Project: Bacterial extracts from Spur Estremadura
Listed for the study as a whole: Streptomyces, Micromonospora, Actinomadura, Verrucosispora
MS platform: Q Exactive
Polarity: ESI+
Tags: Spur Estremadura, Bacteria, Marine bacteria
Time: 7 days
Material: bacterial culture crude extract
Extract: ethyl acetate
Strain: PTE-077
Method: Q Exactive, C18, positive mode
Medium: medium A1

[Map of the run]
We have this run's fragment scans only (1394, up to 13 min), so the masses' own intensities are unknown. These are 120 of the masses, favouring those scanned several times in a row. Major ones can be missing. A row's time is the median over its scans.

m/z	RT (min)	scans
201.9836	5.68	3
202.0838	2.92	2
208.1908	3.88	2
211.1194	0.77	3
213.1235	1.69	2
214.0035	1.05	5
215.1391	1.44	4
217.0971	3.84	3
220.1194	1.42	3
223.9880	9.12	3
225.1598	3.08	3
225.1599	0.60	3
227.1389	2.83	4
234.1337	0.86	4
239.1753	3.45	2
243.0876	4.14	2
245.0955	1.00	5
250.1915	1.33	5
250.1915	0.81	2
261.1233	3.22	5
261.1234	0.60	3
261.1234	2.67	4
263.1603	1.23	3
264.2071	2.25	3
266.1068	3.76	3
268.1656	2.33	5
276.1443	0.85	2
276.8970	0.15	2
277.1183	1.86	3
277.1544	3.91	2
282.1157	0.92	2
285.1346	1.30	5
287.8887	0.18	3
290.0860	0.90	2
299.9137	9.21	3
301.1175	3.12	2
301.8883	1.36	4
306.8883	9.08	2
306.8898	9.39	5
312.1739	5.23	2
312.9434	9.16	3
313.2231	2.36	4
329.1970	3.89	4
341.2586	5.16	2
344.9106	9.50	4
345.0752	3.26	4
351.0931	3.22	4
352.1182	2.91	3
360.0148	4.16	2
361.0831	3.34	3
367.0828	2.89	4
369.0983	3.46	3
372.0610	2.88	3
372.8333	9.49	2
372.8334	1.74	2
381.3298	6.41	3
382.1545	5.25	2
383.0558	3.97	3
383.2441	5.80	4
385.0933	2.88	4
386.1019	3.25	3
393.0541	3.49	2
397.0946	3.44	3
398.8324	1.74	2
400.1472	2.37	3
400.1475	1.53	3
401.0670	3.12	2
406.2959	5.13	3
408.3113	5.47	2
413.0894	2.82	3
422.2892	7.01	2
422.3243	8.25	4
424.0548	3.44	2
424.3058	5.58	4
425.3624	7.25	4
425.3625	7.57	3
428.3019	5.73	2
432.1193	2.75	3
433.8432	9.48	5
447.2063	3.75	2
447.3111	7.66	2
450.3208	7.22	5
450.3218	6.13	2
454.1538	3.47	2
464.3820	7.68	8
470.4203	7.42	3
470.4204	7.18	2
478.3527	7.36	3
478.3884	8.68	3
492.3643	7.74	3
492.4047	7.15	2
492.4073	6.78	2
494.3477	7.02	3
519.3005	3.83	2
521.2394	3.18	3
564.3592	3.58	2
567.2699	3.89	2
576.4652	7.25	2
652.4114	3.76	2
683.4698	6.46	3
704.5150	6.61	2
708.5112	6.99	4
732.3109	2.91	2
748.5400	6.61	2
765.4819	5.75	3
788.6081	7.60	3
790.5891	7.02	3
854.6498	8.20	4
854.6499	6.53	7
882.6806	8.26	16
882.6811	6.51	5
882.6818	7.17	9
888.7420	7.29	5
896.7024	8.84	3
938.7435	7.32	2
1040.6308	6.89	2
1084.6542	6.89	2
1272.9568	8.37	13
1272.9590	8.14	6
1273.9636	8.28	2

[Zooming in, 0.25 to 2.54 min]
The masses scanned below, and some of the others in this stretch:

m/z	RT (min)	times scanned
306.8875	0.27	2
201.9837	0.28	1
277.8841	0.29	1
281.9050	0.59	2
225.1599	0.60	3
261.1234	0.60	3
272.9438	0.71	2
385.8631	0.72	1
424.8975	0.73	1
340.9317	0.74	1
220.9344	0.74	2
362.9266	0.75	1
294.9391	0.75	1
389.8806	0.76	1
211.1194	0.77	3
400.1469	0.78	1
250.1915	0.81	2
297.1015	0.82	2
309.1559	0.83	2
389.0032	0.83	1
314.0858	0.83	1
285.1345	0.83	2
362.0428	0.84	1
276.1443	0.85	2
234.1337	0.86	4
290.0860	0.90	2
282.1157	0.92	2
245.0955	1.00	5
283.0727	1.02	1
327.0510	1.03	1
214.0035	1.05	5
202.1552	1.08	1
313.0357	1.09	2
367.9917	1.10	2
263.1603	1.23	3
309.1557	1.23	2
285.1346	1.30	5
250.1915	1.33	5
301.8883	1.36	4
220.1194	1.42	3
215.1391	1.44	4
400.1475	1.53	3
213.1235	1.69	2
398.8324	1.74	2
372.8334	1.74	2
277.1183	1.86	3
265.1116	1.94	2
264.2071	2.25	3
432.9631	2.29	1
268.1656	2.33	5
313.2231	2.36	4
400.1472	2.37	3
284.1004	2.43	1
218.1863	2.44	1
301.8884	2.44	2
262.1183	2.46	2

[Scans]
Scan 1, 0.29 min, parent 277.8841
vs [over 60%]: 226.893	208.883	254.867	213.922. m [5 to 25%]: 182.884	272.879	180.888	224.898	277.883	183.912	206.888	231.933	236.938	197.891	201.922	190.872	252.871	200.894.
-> Likely inorganic or metal-containing ion. Confidence 0.80.

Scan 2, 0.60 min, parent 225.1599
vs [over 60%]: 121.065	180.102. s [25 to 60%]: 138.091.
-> The ion is C12H21N2O2+. Confidence 1.00.
Peaks: m/z 121.065 C8H9O+; m/z 138.091 C8H12NO+ loss of C4H9NO; m/z 180.102 C10H14NO2+ loss of C2H7N
Structure candidates for C12H17NO2 [M+NH4]+, most likely first: C4 0 N-Acyl Tyramine, CCCC(=O)NCCc1ccc(O)cc1 0.13; something else 0.87

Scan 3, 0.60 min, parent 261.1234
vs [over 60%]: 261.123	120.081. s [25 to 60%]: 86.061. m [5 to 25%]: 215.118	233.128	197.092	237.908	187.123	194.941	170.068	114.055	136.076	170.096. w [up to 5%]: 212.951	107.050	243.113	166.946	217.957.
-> Level 3: C14H16N2O3 | [M+H]+ | cyclo(-L-Phe-D-6-Hyp) or isomer | O=C1NC(Cc2ccccc2)C(=O)N2CCCC12O Alternative with the same formula: cyclo(Phe-4-Hyp) (O=C1NC(Cc2ccccc2)C(=O)N2CC(O)CC12).
Peaks: m/z 86.061 C4H8NO+; m/z 114.055 C5H8NO2+; m/z 120.081 C8H10N+; m/z 170.096 C12H12N+ loss of C2H5NO3; m/z 187.123 C12H15N2+ loss of C2H2O3; m/z 215.118 C13H15N2O+ loss of CH2O2; m/z 261.123 C14H17N2O3+ precursor

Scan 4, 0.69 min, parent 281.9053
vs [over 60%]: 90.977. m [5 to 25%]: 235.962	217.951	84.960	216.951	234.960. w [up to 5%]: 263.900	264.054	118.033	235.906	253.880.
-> Likely inorganic or metal-containing ion. Confidence 0.80.

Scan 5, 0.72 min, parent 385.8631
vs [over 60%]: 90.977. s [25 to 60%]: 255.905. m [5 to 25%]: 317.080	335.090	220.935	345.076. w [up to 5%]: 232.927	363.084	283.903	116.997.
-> Likely inorganic or metal-containing ion. Confidence 0.65.

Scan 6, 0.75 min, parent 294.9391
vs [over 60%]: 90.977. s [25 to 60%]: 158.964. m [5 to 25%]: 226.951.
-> Likely salt cluster ion. Confidence 0.80.

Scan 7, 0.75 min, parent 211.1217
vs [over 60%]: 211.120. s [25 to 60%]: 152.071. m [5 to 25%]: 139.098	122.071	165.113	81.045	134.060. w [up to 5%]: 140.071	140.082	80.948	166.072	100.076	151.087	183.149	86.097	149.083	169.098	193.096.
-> Low-mass fragments fit 152.071 C8H10NO2+, 140.071 C7H10NO2+, 81.045 C4H5N2+.

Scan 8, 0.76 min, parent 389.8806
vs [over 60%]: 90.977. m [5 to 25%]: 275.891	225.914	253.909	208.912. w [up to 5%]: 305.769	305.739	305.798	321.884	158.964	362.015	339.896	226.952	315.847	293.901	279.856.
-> Likely inorganic or metal-containing ion. Confidence 0.80.

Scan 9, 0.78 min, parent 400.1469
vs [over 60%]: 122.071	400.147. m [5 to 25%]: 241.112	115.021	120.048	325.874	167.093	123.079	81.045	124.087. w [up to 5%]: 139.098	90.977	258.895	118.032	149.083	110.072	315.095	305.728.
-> Low-mass fragments fit 167.093 C7H11N4O+, 124.087 C6H10N3+, 122.071 C6H8N3+.

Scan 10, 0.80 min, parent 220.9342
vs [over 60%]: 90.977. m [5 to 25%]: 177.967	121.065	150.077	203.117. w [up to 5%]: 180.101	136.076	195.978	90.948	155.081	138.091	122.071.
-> Unknown.

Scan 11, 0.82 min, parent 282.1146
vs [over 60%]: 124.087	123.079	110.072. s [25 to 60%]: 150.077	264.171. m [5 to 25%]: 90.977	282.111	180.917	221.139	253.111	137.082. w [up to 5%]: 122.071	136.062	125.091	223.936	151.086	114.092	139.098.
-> Low-mass fragments fit 150.077 C6H8N5+, 137.082 C6H9N4+.

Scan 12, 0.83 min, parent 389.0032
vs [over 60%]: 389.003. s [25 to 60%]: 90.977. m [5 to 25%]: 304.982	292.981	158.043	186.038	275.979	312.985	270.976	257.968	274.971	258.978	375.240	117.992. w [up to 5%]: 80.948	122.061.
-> Likely inorganic or metal-containing ion. Confidence 0.65.

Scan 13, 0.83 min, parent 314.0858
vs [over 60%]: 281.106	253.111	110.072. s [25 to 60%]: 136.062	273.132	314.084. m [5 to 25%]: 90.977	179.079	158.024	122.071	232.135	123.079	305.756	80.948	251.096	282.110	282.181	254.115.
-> Low-mass fragments fit 136.062 C5H6N5+, 122.071 C6H8N3+, 110.072 C5H8N3+.

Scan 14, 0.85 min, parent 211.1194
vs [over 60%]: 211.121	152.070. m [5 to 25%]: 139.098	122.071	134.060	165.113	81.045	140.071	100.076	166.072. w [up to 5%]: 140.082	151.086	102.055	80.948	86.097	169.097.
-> Precursor loses CH2O2 to 165.113. Low-mass fragments fit 165.113 C8H13N4+, 152.070 C8H10NO2+, 140.071 C7H10NO2+, 139.098 C6H11N4+, 122.071 C6H8N3+, 100.076 C5H10NO+, 81.045 C4H5N2+. Formula candidates: C9H15N4O2+ 0.41.

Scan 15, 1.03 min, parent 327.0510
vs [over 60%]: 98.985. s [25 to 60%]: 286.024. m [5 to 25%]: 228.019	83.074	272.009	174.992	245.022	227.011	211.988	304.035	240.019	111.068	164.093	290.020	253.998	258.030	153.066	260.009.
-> Low-mass fragments fit 164.093 C7H10N5+, 153.066 C7H9N2O2+.

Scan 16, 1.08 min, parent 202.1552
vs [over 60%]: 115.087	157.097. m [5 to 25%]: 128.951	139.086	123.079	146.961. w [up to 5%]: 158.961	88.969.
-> Ion C9H20N3O2+, likely [M+H]+ of C9H19N3O2; structure open. Confidence 0.77.
Peaks: m/z 115.087 C5H11N2O+ loss of C4H9NO; m/z 139.086 C7H11N2O+; m/z 157.097 C7H13N2O2+ loss of C2H7N

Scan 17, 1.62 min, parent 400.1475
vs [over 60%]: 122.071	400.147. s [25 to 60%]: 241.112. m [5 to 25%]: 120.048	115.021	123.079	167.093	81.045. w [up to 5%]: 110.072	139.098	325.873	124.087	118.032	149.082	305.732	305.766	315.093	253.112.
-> Low-mass fragments fit 167.093 C7H11N4O+, 122.071 C6H8N3+, 81.045 C4H5N2+.

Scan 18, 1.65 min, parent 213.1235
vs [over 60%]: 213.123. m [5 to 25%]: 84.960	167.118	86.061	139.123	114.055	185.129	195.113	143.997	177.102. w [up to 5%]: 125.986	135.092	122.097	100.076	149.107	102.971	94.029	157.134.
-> Ion C10H17N2O3+, likely [M+H]+ of C10H16N2O3; structure open. Confidence 0.71.
Peaks: m/z 86.061 C4H8NO+; m/z 94.029 C5H4NO+; m/z 100.076 C5H10NO+; m/z 114.055 C5H8NO2+ loss of C5H9NO; m/z 122.097 C8H12N+ loss of C2H5NO3; m/z 135.092 C8H11N2+ loss of C2H6O3; m/z 139.123 C8H15N2+ loss of C2H2O3; m/z 149.107 C9H13N2+ loss of CH2O2 + H2O; m/z 157.134 C8H17N2O+ loss of C2O2; m/z 167.118 C9H15N2O+ loss of CH2O2; m/z 177.102 C10H13N2O+ loss of 2 H2O; m/z 185.129 C9H17N2O2+ loss of CO; m/z 195.113 C10H15N2O2+ loss of H2O; m/z 213.123 C10H17N2O3+ precursor
Structure candidates for C10H16N2O3 [M+H]+, most likely first: CC(C)C1NC(=O)C2CC(O)CN2C1=O 0.16; CC(C)C1NC(=O)C2C(O)CCN2C1=O 0.06; CC(C)C1N=C(O)C2CCC(O)N2C1=O (in silico) 0.04; staphyloamide B, CC(C)C1NC(=O)C2(O)CCCN2C1=O 0.03; something else 0.71

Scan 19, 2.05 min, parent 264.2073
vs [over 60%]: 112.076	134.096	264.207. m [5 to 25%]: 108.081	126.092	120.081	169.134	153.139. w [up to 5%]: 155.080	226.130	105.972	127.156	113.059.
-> The ion is C15H26N3O+. Confidence 0.96.
Peaks: m/z 108.081 C7H10N+; m/z 112.076 C6H10NO+; m/z 120.081 C8H10N+; m/z 126.092 C7H12NO+; m/z 134.096 C9H12N+; m/z 153.139 C9H17N2+; m/z 169.134 C9H17N2O+ loss of C6H9N; m/z 264.207 C15H26N3O+ precursor

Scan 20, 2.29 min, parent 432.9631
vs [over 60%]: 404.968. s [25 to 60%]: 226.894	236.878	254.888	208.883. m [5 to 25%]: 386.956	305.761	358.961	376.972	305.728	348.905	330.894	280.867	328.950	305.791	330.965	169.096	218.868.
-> Likely inorganic or metal-containing ion. Confidence 0.80.

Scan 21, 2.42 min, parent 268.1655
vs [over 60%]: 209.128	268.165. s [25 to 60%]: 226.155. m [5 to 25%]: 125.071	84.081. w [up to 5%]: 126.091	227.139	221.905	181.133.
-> The ion is C13H22N3O3+. Confidence 1.00.
Peaks: m/z 84.081 C5H10N+; m/z 125.071 C6H9N2O+; m/z 126.091 C7H12NO+; m/z 209.128 C11H17N2O2+ loss of C2H5NO; m/z 226.155 C11H20N3O2+ loss of C2H2O; m/z 268.165 C13H22N3O3+ precursor

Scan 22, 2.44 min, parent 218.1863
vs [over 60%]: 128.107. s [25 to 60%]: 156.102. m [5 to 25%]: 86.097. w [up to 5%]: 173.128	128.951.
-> Tentative composition C10H24N3O2+. Confidence 0.73.
Peaks: m/z 86.097 C5H12N+; m/z 128.107 C7H14NO+ loss of C3H10N2O; m/z 173.128 C8H17N2O2+ loss of C2H7N

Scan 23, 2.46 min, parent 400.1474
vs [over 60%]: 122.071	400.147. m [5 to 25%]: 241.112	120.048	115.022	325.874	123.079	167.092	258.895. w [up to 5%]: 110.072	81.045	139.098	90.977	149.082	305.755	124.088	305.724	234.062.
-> Low-mass fragments fit 167.092 C7H11N4O+, 122.071 C6H8N3+.

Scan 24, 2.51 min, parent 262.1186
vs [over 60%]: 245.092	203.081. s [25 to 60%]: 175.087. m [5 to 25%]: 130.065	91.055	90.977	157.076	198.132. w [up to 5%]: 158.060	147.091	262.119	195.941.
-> The ion is C13H16N3O3+. Confidence 1.00.
Peaks: m/z 91.055 C7H7+; m/z 130.065 C9H8N+; m/z 157.076 C10H9N2+; m/z 175.087 C10H11N2O+ loss of C3H5NO2; m/z 203.081 C11H11N2O2+ loss of C2H5NO; m/z 245.092 C13H13N2O3+ loss of NH3; m/z 262.119 C13H16N3O3+ precursor

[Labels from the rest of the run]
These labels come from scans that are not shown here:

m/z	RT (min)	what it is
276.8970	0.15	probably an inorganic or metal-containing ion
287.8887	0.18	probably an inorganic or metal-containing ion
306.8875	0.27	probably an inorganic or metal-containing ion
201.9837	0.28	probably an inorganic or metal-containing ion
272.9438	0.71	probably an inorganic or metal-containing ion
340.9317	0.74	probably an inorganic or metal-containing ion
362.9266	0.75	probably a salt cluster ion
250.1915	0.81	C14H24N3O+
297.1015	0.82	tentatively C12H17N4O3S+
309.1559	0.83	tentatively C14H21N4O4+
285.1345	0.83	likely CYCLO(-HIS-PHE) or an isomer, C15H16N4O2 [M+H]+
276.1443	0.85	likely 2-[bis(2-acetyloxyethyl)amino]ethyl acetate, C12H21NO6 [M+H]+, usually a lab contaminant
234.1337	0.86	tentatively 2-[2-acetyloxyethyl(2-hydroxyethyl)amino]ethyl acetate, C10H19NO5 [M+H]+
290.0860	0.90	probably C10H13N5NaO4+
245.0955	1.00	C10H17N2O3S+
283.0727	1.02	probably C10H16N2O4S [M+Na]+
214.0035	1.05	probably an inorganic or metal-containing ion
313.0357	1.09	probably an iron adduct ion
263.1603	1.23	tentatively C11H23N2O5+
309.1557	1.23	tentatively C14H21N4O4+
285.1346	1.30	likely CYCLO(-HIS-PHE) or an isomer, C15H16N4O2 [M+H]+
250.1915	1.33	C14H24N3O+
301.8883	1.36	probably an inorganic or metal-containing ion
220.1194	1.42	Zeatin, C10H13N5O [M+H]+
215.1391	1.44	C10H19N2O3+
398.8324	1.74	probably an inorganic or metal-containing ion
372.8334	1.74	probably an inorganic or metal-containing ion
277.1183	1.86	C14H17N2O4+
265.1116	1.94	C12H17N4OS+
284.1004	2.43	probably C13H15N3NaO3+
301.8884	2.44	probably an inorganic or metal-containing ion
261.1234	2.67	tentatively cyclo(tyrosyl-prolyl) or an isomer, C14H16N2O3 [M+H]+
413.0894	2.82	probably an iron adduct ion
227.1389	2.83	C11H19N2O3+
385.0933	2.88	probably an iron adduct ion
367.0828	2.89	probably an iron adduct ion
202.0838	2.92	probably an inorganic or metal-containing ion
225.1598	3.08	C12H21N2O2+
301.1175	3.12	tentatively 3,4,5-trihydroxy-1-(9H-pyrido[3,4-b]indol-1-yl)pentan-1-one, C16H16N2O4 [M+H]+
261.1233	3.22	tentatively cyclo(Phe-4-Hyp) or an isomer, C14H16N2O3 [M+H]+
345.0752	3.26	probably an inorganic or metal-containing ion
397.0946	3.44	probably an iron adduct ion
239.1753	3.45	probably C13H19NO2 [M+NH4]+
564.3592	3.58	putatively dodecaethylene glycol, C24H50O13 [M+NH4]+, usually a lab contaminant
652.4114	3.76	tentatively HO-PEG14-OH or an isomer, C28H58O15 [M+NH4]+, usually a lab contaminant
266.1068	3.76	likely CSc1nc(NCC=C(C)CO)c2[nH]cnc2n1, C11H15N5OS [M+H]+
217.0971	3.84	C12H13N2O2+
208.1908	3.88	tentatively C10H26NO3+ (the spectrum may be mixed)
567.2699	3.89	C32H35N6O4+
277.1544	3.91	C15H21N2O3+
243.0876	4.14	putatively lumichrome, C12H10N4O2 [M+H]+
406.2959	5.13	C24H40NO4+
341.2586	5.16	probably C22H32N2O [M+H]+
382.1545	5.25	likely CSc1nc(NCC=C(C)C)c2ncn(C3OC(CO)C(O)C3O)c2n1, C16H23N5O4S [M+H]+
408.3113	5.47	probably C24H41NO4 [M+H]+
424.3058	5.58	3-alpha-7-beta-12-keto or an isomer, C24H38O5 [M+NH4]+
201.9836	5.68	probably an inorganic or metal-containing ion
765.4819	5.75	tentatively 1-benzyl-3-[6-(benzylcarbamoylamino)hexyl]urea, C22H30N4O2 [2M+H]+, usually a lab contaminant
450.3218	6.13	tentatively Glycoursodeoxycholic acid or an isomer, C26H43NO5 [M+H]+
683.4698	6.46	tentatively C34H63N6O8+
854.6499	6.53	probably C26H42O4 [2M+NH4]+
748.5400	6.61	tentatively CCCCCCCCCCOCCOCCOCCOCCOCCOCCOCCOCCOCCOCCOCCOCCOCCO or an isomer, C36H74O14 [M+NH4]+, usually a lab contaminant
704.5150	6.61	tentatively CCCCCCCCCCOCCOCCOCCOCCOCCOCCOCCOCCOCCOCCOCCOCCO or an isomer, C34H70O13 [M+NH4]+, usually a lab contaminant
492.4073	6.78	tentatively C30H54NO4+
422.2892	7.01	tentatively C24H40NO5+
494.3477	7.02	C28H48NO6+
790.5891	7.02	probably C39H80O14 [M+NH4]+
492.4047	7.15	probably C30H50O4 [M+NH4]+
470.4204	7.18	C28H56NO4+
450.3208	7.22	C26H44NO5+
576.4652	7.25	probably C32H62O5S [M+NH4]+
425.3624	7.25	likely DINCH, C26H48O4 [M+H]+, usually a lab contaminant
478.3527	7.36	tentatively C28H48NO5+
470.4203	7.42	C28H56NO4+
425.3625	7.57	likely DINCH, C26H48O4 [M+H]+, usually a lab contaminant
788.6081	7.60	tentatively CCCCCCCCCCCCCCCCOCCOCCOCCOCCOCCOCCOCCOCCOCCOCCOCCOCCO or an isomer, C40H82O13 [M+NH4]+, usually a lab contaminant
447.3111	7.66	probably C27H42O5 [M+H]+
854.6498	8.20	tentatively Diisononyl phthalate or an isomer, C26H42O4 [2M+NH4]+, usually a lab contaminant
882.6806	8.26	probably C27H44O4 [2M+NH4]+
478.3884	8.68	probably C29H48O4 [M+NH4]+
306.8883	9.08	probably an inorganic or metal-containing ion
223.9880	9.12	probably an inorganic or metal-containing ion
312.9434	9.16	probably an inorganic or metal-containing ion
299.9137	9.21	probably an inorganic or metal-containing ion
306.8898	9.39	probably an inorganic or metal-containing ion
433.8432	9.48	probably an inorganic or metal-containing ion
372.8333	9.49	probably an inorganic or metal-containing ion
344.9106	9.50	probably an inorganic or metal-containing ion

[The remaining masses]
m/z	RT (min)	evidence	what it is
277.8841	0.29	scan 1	probably an inorganic or metal-containing ion
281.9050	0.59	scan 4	probably an inorganic or metal-containing ion
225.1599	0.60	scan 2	C12H21N2O2+
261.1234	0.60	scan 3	tentatively cyclo(-L-Phe-D-6-Hyp) or an isomer, C14H16N2O3 [M+H]+
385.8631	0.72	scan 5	probably an inorganic or metal-containing ion
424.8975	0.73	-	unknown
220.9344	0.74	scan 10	unknown
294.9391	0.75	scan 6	probably a salt cluster ion
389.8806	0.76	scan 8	probably an inorganic or metal-containing ion
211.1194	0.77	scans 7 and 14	unknown
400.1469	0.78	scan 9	unknown
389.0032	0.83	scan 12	probably an inorganic or metal-containing ion
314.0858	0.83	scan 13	unknown
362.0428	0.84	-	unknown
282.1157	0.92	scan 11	unknown
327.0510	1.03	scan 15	unknown
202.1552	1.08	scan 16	probably C9H19N3O2 [M+H]+
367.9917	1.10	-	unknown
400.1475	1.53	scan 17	unknown
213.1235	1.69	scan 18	probably C10H16N2O3 [M+H]+
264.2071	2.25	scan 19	C15H26N3O+
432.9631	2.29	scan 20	probably an inorganic or metal-containing ion
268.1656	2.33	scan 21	C13H22N3O3+
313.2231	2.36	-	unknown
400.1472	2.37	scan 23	unknown
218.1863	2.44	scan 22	tentatively C10H24N3O2+
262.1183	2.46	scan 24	C13H16N3O3+
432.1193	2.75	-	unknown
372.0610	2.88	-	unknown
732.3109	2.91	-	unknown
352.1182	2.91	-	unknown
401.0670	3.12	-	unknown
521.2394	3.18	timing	probably [2M+H]+ of the molecule that gives 261.1233 (tentatively cyclo(Phe-4-Hyp) or an isomer)
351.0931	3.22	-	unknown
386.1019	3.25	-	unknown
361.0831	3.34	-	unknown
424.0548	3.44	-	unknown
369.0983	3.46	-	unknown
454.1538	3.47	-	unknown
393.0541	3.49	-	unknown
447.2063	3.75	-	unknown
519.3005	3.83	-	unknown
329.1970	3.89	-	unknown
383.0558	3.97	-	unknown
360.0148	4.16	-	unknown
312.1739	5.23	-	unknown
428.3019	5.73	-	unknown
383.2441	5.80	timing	probably [M+H]+ of the molecule that gives 765.4819 (C22H30N4O2), usually a lab contaminant
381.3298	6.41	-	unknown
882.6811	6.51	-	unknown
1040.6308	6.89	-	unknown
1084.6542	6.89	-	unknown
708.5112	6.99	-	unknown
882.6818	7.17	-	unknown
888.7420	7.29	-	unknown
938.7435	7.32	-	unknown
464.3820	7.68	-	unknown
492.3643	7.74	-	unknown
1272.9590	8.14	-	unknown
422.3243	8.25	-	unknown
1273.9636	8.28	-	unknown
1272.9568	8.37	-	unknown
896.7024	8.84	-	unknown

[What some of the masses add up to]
- At 3.22 min, 2 masses probably come from one molecule, tentatively cyclo(Phe-4-Hyp) or an isomer (C14H16N2O3): 261.1233 [M+H]+ and 521.2394 [2M+H]+.
- At 5.75 min, 2 masses probably come from one molecule, tentatively 1-benzyl-3-[6-(benzylcarbamoylamino)hexyl]urea (C22H30N4O2), usually a lab contaminant: 765.4819 [2M+H]+ and 383.2441 [M+H]+.